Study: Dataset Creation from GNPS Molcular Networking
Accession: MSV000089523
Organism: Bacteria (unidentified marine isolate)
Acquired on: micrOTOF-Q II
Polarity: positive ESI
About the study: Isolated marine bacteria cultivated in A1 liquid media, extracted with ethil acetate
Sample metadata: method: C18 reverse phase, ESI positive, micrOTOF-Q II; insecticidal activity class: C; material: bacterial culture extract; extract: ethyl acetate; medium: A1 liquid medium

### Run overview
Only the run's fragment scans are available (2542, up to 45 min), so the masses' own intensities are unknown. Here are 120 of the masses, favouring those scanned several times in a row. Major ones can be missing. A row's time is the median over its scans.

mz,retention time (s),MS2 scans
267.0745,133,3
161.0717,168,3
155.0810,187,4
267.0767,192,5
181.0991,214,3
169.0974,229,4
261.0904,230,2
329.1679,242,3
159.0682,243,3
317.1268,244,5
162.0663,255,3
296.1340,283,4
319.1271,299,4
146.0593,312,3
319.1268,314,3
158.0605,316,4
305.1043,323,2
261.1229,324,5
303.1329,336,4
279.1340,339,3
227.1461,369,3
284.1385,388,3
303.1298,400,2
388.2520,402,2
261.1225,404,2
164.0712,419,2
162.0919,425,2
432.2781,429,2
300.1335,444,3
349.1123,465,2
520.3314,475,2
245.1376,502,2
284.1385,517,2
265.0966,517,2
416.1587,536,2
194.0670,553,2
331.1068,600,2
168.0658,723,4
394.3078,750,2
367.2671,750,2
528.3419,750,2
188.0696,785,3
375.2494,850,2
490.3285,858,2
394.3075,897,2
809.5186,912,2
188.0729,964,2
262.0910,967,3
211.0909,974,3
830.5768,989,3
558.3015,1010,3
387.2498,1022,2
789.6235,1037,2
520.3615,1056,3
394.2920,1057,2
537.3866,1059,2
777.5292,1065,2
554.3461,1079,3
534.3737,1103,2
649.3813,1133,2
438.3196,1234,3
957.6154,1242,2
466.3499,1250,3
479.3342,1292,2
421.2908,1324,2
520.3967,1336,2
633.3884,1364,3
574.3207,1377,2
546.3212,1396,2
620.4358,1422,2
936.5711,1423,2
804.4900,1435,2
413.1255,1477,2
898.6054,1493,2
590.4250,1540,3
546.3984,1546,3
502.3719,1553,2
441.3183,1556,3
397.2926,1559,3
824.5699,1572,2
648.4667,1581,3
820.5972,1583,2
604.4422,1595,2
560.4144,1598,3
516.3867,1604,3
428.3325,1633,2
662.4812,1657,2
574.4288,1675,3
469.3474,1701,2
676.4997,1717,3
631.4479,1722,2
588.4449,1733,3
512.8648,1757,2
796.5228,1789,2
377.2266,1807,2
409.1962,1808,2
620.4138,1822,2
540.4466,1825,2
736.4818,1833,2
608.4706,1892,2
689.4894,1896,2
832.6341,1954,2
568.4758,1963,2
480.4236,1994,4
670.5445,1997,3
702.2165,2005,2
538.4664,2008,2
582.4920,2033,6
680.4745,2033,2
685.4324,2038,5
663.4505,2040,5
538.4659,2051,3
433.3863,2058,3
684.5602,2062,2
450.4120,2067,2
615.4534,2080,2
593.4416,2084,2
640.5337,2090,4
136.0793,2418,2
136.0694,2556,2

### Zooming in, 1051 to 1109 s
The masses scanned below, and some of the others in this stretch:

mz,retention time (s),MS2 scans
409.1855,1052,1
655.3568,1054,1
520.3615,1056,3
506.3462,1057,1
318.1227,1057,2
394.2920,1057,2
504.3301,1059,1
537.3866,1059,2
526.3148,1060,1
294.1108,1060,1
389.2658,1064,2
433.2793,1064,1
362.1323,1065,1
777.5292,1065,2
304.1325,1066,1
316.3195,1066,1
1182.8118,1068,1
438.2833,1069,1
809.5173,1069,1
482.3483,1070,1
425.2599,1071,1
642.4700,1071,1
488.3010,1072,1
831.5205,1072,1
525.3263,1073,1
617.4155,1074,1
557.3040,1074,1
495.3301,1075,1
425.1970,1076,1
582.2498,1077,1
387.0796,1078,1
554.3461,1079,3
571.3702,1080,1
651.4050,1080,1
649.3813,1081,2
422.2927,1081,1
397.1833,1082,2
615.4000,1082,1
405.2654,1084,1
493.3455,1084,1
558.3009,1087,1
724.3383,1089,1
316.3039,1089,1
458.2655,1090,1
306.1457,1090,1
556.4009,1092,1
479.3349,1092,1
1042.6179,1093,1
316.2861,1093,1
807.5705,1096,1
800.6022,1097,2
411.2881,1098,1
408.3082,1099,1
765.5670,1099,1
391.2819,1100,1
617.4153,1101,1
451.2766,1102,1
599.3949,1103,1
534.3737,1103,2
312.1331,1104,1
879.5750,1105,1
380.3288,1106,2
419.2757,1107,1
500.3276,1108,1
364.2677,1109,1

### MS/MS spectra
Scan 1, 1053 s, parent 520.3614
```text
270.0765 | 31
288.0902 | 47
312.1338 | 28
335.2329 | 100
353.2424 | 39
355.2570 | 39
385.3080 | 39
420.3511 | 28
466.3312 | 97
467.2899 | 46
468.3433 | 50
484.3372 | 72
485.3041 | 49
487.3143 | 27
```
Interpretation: Tentative composition C30H50NO6+. This scan alone may not settle the call.

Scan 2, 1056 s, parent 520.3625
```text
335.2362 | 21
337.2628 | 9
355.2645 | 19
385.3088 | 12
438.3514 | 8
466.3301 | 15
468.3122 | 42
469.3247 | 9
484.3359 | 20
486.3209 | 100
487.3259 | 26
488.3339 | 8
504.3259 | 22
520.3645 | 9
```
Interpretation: Tentative composition C30H50NO6+.
Annotated peaks:
- m/z 355.2645 C24H35O2+
- m/z 385.3088 C26H41O2+
- m/z 438.3514 C26H48NO4+ loss of C4H2O2
- m/z 466.3301 C30H44NO3+ loss of 3 H2O
- m/z 468.3122 C29H42NO4+
- m/z 484.3359 C30H46NO4+ loss of 2 H2O
- m/z 486.3209 C29H44NO5+
- m/z 488.3339 C29H46NO5+ loss of CH4O
- m/z 504.3259 C29H46NO6+ loss of CH4
- m/z 520.3645 C30H50NO6+ (precursor)

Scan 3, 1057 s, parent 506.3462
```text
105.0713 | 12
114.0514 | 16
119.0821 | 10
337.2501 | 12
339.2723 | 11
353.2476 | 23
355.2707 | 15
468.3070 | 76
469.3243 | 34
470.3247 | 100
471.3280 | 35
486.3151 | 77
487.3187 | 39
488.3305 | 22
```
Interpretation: Mass differences fit H2O to 488.3305, 2 H2O to 470.3247. Formula: undetermined. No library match.

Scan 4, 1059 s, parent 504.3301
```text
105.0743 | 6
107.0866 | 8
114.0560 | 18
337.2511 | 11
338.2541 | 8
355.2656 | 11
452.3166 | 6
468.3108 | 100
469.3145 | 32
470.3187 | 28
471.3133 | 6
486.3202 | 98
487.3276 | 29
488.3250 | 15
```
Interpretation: Mass differences fit H2O to 486.3202. Candidate ion formulas, none certain: C29H46NO6+, score 0.75; C27H47NNaO6+, score 0.16. If C29H46NO6+: assigned product ions: 486.3202 C29H44NO5+, 468.3108 C29H42NO4+, 355.2656 C24H35O2+, 338.2541 C16H36NO6+, 337.2511 C24H33O+, 114.0560 C5H8NO2+, 107.0866 C8H11+. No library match.

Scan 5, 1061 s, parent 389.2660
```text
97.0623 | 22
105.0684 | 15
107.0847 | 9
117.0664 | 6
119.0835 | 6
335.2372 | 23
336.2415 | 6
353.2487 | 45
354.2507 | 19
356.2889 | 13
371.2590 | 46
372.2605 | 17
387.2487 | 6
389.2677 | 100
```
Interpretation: The ion is C24H37O4+. Class: Steroids and steroid derivatives. May be an in-source fragment.
Annotated peaks:
- m/z 105.0684 C8H9+
- m/z 107.0847 C8H11+
- m/z 119.0835 C9H11+
- m/z 335.2372 C24H31O+ loss of 3 H2O
- m/z 353.2487 C24H33O2+ loss of 2 H2O
- m/z 371.2590 C24H35O3+ loss of H2O
- m/z 389.2677 C24H37O4+ (precursor)

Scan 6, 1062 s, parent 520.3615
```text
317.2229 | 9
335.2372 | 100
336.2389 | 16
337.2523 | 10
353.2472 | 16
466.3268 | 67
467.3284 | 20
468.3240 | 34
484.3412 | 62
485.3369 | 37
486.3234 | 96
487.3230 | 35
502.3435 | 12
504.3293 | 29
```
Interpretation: Tentative composition C30H50NO6+. Class: Steroids and steroid derivatives.
Annotated peaks:
- m/z 466.3268 C30H44NO3+ loss of 3 H2O
- m/z 484.3412 C30H46NO4+ loss of 2 H2O
- m/z 486.3234 C29H44NO5+
- m/z 504.3293 C29H46NO6+ loss of CH4

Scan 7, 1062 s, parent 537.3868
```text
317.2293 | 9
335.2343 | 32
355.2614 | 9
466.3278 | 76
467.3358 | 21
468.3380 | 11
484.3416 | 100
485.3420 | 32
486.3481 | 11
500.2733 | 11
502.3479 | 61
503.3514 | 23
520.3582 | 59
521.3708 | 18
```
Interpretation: Mass differences fit NH3 to 520.3582, H2O + NH3 to 502.3479. Candidate ion formulas, none certain: C30H53N2O6+, score 0.37. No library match.

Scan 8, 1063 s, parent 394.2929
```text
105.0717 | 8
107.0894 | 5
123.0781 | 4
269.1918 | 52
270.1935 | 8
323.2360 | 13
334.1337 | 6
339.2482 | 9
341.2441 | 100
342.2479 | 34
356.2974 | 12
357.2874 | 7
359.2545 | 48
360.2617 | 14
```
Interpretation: Tentative composition C23H40NO4+.
Annotated peaks:
- m/z 123.0781 C8H11O+
- m/z 323.2360 C23H31O+
- m/z 339.2482 C20H35O4+ loss of C3H5N
- m/z 341.2441 C23H33O2+ loss of 2 H2O + NH3
- m/z 359.2545 C23H35O3+ loss of H2O + NH3

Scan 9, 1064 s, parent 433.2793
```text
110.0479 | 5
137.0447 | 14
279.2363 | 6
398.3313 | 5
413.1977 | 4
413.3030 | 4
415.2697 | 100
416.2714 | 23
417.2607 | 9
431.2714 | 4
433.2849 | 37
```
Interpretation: Mass differences fit H2O to 415.2697. Candidate ion formulas, none certain: C23H37N4O4+, score 0.21. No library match.

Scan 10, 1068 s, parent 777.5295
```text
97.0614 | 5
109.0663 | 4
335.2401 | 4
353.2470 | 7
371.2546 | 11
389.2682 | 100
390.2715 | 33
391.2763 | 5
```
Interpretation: Tentative composition C48H73O8+. Class: Steroids and steroid derivatives.
Annotated peaks:
- m/z 335.2401 C17H35O6+
- m/z 353.2470 C24H33O2+
- m/z 371.2546 C24H35O3+
- m/z 389.2682 C24H37O4+

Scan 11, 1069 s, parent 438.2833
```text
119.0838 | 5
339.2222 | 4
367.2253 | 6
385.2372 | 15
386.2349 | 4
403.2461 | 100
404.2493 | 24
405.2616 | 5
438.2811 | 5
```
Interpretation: Tentative composition C24H40NO6+.
Annotated peaks:
- m/z 119.0838 C9H11+
- m/z 367.2253 C24H31O3+
- m/z 385.2372 C24H33O4+ loss of 2 H2O + NH3
- m/z 386.2349 C23H32NO4+
- m/z 403.2461 C24H35O5+ loss of H2O + NH3
- m/z 438.2811 C24H40NO6+ (precursor)

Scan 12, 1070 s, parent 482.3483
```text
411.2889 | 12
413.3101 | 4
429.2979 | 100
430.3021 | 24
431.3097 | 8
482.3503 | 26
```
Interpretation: C27H48NO6+; most likely C27H44O6 as [M+NH4]+. No structure assigned. Class: Steroids and steroid derivatives.
Chance of each structure for C27H44O6 [M+NH4]+:
- Ecdysone, CC(C(O)CCC(C)(C)O)C1CCC2(O)C3=CC(=O)C4CC(O)C(O)CC4(C)C3CCC12C: 13%
- CC(=CCCC(C)C1CCC2C3C(O)C(O)C4CC(O)CCC4(C)C3CC(O)C12C)C(=O)O: 4%
- CC(CCCC(C)C1CCC2C3C(CCC12C)C1(C)CCC(O)(O)CC1=CC3(O)O)C(=O)O: 3%
- other: 80%
Annotated peaks:
- m/z 411.2889 C27H39O3+
- m/z 429.2979 C27H41O4+ loss of 2 H2O + NH3
- m/z 482.3503 C27H48NO6+ (precursor)

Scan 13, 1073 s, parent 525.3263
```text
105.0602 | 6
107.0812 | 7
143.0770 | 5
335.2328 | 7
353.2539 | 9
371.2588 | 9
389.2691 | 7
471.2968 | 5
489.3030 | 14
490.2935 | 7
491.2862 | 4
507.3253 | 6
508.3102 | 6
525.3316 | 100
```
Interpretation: Mass differences fit 2 H2O to 489.3030. Formula: undetermined. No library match.

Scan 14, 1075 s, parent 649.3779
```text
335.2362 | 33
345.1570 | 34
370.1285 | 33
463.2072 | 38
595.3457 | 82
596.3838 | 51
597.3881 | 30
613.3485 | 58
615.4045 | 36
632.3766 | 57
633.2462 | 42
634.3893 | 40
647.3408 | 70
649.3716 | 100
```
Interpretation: Mass differences fit 2 H2O to 613.3485, 3 H2O to 595.3457. Formula: undetermined. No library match.

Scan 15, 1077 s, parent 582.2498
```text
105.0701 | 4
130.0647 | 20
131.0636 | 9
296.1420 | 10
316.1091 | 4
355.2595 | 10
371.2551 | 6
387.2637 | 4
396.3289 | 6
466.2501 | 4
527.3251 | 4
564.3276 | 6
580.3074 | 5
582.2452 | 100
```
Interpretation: Formula: undetermined. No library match.

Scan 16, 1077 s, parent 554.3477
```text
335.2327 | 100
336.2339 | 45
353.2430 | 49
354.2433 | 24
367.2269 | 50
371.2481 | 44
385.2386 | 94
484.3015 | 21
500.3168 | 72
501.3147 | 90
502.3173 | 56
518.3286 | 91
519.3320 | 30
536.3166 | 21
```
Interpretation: Mass differences fit 3 H2O to 500.3168. Candidate ion formulas, none certain: C33H48NO6+, score 0.36. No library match.

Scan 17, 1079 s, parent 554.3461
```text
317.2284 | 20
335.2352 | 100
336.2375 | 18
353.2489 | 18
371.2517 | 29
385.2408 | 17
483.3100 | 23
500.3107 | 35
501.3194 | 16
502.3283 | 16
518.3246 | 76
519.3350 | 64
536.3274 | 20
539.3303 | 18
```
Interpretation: Mass differences fit 2 H2O to 518.3246, 3 H2O to 500.3107. Candidate ion formulas, none certain: C26H53NO9P+, score 0.21. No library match.

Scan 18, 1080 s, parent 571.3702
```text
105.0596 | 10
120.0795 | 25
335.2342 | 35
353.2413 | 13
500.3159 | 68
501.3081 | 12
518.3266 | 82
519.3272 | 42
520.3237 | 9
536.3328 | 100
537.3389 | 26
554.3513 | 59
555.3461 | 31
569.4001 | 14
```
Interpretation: Mass differences fit H2O + NH3 to 536.3328. Formula: undetermined. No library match.

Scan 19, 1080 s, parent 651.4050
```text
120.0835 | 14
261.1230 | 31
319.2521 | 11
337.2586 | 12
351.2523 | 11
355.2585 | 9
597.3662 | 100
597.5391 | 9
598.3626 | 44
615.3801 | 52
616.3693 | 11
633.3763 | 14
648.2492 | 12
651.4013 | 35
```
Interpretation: Mass differences fit H2O + NH3 to 616.3693, 2 H2O to 615.3801, 3 H2O to 597.3662. Formula: undetermined. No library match.

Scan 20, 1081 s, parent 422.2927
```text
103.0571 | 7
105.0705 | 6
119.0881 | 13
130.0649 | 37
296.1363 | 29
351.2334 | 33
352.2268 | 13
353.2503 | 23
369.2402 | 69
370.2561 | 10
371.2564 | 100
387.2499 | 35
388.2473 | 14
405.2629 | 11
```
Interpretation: Tentative composition C24H40NO5+.
Annotated peaks:
- m/z 105.0705 C8H9+
- m/z 351.2334 C24H31O2+
- m/z 352.2268 C23H30NO2+
- m/z 369.2402 C24H33O3+ loss of 2 H2O + NH3
- m/z 370.2561 C20H36NO5+ loss of C4H4
- m/z 387.2499 C24H35O4+ loss of H2O + NH3
- m/z 388.2473 C23H34NO4+
- m/z 405.2629 C24H37O5+ loss of NH3

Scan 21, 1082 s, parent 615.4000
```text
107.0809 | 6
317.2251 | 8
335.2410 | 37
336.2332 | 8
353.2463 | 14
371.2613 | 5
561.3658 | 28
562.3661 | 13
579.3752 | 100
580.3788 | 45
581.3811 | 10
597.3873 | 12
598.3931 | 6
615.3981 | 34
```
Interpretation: Mass differences fit H2O to 597.3873, 2 H2O to 579.3752, 3 H2O to 561.3658. Candidate ion formulas, none certain: C35H55N2O7+, score 0.30. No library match.

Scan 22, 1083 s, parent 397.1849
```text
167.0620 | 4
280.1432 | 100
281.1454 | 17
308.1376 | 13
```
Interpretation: [M+H]+ of C21H24N4O4; a weak lead is CC(C)CC(NC(=O)c1cc2c(cn1)[nH]c1ccccc12)C(=O)NC(C)C(=O)O or something close to it. Class: Carboxylic acids and derivatives.
Chance of each structure for C21H24N4O4 [M+H]+:
- CC(C)CC(NC(=O)c1cc2c(cn1)[nH]c1ccccc12)C(=O)NC(C)C(=O)O: 18%
- CCC(C)C(NC(=O)c1cc2c(cn1)[nH]c1ccccc12)C(=O)NC(C)C(=O)O: 11%
- other: 71%
Annotated peaks:
- m/z 280.1432 C17H18N3O+
- m/z 308.1376 C18H18N3O2+ loss of C3H7NO2

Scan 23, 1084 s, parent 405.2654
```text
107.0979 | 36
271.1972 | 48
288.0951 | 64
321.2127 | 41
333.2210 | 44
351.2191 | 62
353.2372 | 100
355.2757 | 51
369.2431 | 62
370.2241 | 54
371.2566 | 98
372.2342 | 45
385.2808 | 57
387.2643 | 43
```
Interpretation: Tentative composition C24H37O5+. This ion alone may not settle the call. Much of the strong signal is not assigned to this ion.

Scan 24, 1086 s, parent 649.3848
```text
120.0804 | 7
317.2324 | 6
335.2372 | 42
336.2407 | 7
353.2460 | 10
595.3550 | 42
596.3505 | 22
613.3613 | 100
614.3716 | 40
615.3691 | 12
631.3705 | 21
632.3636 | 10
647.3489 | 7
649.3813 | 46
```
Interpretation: Mass differences fit H2O to 631.3705, 2 H2O to 613.3613, 3 H2O to 595.3550. Candidate ion formulas, none certain: C38H53N2O7+, score 0.24. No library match.

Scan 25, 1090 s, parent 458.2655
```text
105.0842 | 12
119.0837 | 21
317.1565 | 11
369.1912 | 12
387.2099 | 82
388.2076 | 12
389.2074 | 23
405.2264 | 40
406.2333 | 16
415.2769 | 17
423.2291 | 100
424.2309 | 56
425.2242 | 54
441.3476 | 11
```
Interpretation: Mass differences fit H2O + NH3 to 423.2291. Candidate ion formulas, none certain: C25H36N3O5+, score 0.12. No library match.

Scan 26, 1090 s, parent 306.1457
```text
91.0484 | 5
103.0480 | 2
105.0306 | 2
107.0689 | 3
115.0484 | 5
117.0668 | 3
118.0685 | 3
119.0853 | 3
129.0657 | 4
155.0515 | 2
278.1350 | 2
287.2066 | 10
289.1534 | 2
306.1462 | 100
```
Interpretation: Low-mass fragments fit 107.0689 C4H11O3+, 103.0480 C3H7N2O2+. Formula: undetermined. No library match.

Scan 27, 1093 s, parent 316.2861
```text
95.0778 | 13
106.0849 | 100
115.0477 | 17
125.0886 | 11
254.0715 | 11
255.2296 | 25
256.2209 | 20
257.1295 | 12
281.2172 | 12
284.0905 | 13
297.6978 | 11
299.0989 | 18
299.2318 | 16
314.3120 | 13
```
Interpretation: Tentative composition C18H38NO3+.

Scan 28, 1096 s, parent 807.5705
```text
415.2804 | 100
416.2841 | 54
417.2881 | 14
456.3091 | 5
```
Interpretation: The ion is C48H80NaO8+. Class: Steroids and steroid derivatives.

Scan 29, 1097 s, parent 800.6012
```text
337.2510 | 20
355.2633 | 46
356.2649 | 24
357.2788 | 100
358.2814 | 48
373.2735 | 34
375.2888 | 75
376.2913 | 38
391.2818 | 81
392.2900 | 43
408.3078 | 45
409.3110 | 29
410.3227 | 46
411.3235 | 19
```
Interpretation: The ion is C48H82NO8+. Class: Steroids and steroid derivatives.
Annotated peaks:
- m/z 337.2510 C24H33O+
- m/z 355.2633 C24H35O2+
- m/z 357.2788 C24H37O2+
- m/z 373.2735 C24H37O3+
- m/z 375.2888 C24H39O3+
- m/z 391.2818 C24H39O4+
- m/z 408.3078 C24H42NO4+
- m/z 410.3227 C24H44NO4+

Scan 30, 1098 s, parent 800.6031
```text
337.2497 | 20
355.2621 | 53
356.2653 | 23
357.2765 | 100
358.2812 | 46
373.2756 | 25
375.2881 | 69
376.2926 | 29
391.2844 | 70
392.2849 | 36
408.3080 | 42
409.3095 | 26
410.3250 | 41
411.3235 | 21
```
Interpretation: The ion is C48H82NO8+. Class: Steroids and steroid derivatives.
Annotated peaks:
- m/z 337.2497 C24H33O+
- m/z 355.2621 C24H35O2+
- m/z 357.2765 C24H37O2+
- m/z 375.2881 C24H39O3+
- m/z 391.2844 C24H39O4+
- m/z 408.3080 C24H42NO4+
- m/z 410.3250 C24H44NO4+
- m/z 411.3235 C28H43O2+

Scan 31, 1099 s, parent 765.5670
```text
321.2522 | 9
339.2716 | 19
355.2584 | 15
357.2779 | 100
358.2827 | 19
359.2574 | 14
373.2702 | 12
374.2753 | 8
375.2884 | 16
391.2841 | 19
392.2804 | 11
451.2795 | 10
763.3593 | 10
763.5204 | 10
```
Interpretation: The ion is C48H77O7+. Class: Steroids and steroid derivatives.
Chance of each structure for C48H76O7 [M+H]+:
- CC(CCC(=O)OC1CCC2(C)C(C1)CC(O)C1C2CCC2(C)C(C(C)CCC(=O)O)CCC12)C1CCC2C3C(=O)CC4CC(O)CCC4(C)C3CCC12C: 37%
- CC(CCC(=O)OC1CCC2(C)C(CCC3C2CC(O)C2(C)C(C(C)CCC(=O)O)CCC32)C1)C1CCC2C3CCC4CC(O)CCC4(C)C3CC(=O)C12C: 6%
- other: 57%
Annotated peaks:
- m/z 355.2584 C24H35O2+
- m/z 357.2779 C24H37O2+
- m/z 359.2574 C23H35O3+
- m/z 373.2702 C24H37O3+
- m/z 375.2884 C24H39O3+
- m/z 391.2841 C24H39O4+
- m/z 451.2795 C29H39O4+

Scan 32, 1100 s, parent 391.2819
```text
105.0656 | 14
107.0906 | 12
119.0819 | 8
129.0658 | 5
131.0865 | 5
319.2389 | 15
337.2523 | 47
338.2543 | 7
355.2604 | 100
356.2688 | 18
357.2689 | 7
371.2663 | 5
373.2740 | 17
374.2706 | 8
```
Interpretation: The ion is C24H39O4+. Class: Steroids and steroid derivatives.
Annotated peaks:
- m/z 131.0865 C10H11+
- m/z 319.2389 C24H31+
- m/z 337.2523 C24H33O+ loss of 3 H2O
- m/z 355.2604 C24H35O2+ loss of 2 H2O
- m/z 373.2740 C24H37O3+ loss of H2O

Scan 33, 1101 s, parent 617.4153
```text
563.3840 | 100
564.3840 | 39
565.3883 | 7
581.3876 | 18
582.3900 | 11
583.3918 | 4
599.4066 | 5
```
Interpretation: Mass differences fit 2 H2O to 581.3876, 3 H2O to 563.3840. Formula: undetermined. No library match.

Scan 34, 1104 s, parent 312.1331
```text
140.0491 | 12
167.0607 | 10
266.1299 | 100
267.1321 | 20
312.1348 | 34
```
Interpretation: C17H18N3O3+; most likely C17H17N3O3 as [M+H]+. No structure assigned.
Chance of each structure for C17H17N3O3 [M+H]+:
- CC(C)C(NC(=O)c1cc2c(cn1)[nH]c1ccccc12)C(=O)O: 46%
- other: 54%
Annotated peaks:
- m/z 140.0491 C10H6N+
- m/z 167.0607 C11H7N2+
- m/z 266.1299 C16H16N3O+ loss of CH2O2
- m/z 312.1348 C17H18N3O3+ (precursor)

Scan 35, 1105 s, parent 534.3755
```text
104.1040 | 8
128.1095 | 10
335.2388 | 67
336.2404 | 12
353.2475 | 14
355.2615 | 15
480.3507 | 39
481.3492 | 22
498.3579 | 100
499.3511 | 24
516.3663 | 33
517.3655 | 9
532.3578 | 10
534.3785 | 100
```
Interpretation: Mass differences fit H2O to 516.3663. Formula: undetermined. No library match.

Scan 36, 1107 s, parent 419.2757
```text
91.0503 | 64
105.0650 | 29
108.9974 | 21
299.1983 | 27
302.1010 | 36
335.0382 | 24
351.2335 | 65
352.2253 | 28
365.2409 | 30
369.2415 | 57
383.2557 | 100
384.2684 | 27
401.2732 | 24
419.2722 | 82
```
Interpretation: Mass differences fit 2 H2O to 383.2557, 3 H2O to 365.2409. Formula: undetermined. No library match.

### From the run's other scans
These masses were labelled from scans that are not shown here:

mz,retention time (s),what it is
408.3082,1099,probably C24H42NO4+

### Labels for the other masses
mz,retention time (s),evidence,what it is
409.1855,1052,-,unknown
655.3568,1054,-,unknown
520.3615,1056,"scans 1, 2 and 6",tentatively C30H50NO6+
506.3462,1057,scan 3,unknown
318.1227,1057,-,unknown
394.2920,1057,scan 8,tentatively C23H40NO4+
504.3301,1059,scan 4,unknown
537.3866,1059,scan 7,unknown
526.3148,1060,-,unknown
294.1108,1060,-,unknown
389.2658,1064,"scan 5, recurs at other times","C24H37O4+ (perhaps background, or a peak's tail)"
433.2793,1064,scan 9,unknown
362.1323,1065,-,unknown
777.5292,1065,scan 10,tentatively C48H73O8+
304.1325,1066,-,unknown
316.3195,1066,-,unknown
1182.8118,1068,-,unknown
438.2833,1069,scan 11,tentatively C24H40NO6+
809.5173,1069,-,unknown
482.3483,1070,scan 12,probably C27H44O6 [M+NH4]+
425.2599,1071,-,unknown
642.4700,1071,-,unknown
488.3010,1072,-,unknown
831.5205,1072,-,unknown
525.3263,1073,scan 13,unknown
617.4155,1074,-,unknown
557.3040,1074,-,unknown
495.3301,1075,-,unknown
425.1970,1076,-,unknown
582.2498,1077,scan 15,unknown
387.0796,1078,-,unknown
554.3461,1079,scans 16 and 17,unknown
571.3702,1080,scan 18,unknown
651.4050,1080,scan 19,unknown
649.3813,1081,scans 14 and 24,unknown
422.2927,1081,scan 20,tentatively C24H40NO5+
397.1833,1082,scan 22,"tentatively CC(C)CC(NC(=O)c1cc2c(cn1)[nH]c1ccccc12)C(=O)NC(C)C(=O)O or an isomer, C21H24N4O4 [M+H]+"
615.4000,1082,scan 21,unknown
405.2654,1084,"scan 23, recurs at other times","tentatively C24H37O5+ (the spectrum may be mixed) (perhaps background, or a peak's tail)"
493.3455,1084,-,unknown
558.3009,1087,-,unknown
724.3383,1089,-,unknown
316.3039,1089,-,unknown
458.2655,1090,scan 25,unknown
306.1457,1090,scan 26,unknown
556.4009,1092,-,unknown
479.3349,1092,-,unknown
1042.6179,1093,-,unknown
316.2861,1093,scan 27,tentatively C18H38NO3+
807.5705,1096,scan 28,C48H80NaO8+
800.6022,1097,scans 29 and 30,C48H82NO8+
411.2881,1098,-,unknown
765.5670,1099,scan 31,C48H77O7+
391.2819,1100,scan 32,C24H39O4+
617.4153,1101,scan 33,unknown
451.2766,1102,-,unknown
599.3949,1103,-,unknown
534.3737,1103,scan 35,unknown
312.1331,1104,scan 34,probably C17H17N3O3 [M+H]+
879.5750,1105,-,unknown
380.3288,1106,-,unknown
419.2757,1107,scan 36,unknown
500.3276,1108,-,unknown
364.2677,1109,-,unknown